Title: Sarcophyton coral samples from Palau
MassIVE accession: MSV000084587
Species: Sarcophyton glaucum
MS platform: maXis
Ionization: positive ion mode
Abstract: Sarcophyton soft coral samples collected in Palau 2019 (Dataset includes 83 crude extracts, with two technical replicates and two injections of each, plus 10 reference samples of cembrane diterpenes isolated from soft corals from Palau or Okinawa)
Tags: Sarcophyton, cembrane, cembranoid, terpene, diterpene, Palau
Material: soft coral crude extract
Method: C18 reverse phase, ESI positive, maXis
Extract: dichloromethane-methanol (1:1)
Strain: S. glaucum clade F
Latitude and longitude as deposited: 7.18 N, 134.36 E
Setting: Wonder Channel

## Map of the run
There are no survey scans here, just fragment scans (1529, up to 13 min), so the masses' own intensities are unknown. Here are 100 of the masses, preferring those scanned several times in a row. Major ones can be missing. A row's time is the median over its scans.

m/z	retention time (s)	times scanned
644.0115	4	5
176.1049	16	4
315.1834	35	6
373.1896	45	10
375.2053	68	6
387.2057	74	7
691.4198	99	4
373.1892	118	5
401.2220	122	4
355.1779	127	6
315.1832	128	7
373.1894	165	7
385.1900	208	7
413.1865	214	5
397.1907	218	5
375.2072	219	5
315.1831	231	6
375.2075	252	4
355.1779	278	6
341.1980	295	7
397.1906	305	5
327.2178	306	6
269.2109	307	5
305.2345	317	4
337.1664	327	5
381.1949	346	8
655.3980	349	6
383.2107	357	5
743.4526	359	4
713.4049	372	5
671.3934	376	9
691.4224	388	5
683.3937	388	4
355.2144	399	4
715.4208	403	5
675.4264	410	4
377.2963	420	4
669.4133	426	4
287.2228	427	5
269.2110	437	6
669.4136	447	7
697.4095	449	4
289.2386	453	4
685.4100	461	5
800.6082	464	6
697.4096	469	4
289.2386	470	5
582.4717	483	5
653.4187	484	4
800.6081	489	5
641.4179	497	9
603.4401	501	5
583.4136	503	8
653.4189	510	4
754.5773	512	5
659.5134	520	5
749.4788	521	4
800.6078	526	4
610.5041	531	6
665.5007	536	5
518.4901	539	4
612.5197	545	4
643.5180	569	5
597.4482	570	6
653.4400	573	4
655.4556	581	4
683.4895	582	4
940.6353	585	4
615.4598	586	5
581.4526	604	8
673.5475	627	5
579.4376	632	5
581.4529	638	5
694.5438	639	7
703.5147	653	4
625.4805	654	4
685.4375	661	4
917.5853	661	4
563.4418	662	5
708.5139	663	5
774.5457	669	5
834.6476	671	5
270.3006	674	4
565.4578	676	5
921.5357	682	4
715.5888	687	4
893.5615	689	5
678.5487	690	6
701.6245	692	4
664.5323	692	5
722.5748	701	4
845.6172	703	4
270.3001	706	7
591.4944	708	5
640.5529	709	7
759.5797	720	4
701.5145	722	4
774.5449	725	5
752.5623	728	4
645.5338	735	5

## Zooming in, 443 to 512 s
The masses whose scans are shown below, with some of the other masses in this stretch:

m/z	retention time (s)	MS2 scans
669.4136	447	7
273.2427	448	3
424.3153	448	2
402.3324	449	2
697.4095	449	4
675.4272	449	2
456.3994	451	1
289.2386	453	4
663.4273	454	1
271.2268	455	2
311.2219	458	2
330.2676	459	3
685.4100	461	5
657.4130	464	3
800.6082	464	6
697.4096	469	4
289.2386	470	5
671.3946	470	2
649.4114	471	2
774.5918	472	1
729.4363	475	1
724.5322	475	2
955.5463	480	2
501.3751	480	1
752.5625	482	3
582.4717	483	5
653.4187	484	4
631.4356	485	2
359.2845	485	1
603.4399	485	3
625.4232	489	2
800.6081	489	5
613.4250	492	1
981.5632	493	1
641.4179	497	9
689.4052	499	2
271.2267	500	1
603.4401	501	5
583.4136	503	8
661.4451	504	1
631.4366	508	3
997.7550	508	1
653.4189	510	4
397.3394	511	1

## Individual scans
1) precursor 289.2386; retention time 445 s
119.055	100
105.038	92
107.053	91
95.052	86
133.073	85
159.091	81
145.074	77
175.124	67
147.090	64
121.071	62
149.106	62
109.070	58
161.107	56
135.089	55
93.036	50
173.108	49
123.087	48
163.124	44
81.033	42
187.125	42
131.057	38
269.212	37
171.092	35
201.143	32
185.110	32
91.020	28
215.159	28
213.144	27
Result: Small ions: 173.108 C11H13N2+, 81.033 C5H5O+. No formula scored well. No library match.

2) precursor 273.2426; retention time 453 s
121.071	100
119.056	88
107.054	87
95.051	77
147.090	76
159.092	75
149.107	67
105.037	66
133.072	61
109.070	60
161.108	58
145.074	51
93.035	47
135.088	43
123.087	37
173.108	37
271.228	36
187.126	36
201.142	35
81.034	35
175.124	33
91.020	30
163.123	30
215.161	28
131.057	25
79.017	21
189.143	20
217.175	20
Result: No formula scored well. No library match.

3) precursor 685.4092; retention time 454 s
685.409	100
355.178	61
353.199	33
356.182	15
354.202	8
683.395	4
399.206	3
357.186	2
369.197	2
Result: Tentative composition C41H58NaO7+. Another ion of the same compound would help confirm this.

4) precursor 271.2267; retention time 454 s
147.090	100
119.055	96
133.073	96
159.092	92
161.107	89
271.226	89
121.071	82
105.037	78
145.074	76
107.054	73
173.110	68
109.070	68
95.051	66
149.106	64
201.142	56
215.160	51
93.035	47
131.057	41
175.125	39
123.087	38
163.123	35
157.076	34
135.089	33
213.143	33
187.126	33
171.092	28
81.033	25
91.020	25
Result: No formula scored well. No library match.

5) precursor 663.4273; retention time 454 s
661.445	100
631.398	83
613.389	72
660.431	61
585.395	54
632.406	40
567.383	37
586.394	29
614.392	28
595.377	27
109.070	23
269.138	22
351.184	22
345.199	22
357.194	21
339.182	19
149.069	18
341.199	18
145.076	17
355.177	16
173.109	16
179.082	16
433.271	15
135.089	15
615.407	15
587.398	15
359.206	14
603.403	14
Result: Tentative composition C41H59O7+.

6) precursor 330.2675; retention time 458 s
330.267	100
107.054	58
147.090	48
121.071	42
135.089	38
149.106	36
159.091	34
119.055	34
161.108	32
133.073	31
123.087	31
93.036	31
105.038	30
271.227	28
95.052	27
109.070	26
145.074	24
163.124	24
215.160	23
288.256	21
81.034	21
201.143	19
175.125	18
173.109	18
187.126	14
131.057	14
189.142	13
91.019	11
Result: Mass differences fit C2H2O to 288.256. Small ions: 161.108 C10H13N2+, 81.034 C5H5O+. No formula scored well. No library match.

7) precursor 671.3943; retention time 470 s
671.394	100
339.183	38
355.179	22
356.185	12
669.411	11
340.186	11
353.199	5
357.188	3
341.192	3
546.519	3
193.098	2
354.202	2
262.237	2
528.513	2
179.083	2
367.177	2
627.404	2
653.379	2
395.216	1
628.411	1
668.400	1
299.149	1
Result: Candidate ion formulas, none certain: C34H59N2O9S+ 0.10. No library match.

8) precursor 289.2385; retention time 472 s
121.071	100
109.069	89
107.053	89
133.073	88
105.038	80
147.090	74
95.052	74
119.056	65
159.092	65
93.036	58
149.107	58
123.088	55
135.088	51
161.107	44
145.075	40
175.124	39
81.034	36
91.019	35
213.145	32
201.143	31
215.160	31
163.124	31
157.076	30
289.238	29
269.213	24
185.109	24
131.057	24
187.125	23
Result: Small ions: 161.107 C10H13N2+. No formula scored well. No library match.

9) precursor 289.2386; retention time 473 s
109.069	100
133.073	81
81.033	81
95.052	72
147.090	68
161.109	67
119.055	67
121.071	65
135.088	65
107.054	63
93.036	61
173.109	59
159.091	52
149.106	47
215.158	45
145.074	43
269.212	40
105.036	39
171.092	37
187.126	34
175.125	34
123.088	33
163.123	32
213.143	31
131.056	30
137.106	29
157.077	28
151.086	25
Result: Small ions: 163.123 C10H15N2+, 81.033 C5H5O+. No formula scored well. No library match.

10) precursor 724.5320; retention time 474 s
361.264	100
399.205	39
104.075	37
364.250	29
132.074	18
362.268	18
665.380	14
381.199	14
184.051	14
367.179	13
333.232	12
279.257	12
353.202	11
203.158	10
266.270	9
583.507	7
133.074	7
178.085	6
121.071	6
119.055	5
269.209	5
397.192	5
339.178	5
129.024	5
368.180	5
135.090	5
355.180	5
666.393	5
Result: Tentative composition C41H75NO7P+. A better scan would help confirm this.

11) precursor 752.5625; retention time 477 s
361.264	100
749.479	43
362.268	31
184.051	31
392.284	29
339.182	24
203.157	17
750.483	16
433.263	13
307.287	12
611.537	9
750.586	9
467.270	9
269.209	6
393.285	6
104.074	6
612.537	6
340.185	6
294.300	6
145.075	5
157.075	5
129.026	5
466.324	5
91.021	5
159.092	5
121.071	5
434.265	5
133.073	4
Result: Tentative composition C43H79NO7P+. A better scan would help confirm this.

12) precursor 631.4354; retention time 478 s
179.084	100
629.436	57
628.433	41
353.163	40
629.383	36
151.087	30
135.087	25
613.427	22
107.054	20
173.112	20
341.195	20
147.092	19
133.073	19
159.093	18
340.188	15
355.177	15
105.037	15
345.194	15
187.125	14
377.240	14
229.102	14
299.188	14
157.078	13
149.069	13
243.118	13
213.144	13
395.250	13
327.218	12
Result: Small ions: 151.087 C8H11N2O+. No formula scored well. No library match.

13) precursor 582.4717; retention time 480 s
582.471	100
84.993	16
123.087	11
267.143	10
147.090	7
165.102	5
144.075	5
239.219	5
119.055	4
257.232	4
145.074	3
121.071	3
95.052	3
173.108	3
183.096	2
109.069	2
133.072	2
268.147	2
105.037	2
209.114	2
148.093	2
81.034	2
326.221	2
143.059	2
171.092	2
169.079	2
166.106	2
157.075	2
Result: Small ions: 171.092 C11H11N2+, 165.102 C9H13N2O+, 81.034 C5H5O+. No formula scored well. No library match.

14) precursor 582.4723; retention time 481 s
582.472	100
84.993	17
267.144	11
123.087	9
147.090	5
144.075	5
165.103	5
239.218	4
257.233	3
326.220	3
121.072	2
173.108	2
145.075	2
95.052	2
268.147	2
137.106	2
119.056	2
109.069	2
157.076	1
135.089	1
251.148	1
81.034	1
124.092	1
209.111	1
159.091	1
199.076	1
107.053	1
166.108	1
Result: Small ions: 157.076 C10H9N2+, 81.034 C5H5O+. No formula scored well. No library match.

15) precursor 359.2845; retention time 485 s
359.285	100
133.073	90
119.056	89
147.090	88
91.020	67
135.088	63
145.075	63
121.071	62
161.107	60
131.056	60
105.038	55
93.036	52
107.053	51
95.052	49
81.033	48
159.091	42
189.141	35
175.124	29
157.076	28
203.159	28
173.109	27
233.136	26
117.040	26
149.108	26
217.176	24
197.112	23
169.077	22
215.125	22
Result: Small ions: 157.076 C10H9N2+, 81.033 C5H5O+. No formula scored well. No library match.

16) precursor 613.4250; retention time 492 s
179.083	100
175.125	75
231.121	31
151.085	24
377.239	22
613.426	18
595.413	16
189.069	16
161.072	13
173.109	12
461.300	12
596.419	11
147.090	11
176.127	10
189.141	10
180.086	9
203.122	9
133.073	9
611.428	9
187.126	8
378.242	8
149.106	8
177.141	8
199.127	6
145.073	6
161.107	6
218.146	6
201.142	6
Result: Mass differences fit H2O to 595.413. Small ions: 161.107 C10H13N2+. No formula scored well. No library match.

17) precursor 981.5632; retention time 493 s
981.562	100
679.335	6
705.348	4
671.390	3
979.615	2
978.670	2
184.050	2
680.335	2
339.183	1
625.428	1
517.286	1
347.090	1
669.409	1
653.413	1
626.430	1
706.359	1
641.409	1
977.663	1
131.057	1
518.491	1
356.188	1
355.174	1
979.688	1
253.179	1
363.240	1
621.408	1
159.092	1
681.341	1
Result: No formula scored well. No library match.

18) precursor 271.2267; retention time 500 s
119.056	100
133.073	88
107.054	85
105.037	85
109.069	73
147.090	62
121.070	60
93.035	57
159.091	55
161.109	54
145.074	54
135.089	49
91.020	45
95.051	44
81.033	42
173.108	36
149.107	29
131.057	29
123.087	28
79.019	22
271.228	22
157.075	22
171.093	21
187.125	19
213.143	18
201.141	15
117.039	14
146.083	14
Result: No formula scored well. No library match.

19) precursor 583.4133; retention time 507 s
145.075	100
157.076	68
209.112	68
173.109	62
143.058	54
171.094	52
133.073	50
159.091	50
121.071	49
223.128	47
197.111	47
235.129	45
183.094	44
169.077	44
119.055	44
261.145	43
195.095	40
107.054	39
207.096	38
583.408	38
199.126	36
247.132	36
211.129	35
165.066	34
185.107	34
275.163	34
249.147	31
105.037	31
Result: Small ions: 157.076 C10H9N2+. No formula scored well. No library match.

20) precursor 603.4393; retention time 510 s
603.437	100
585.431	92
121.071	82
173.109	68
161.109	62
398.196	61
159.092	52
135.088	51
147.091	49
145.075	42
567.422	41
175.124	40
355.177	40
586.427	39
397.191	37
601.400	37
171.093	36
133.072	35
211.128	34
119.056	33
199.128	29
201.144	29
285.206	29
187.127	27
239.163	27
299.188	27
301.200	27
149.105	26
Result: No formula scored well. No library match.

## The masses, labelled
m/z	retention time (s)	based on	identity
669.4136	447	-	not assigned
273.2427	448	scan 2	not assigned
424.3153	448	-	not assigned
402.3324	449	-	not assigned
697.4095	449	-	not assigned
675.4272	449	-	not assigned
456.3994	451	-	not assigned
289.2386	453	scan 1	not assigned
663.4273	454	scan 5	tentatively C41H59O7+
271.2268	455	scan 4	not assigned
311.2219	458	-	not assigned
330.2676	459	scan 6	not assigned
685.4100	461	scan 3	tentatively C41H58NaO7+
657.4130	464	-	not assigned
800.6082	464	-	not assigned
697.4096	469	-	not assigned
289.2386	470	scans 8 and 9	not assigned
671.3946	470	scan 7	not assigned
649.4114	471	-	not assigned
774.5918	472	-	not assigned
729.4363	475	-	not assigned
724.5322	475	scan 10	tentatively C41H75NO7P+
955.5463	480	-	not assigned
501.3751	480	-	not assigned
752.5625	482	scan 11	tentatively C43H79NO7P+
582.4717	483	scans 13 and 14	not assigned
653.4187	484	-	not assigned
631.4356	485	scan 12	not assigned
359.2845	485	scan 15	not assigned
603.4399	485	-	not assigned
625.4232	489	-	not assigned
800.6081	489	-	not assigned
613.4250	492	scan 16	not assigned
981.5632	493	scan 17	not assigned
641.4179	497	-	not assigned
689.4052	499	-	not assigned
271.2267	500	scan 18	not assigned
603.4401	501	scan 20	not assigned
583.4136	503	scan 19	not assigned
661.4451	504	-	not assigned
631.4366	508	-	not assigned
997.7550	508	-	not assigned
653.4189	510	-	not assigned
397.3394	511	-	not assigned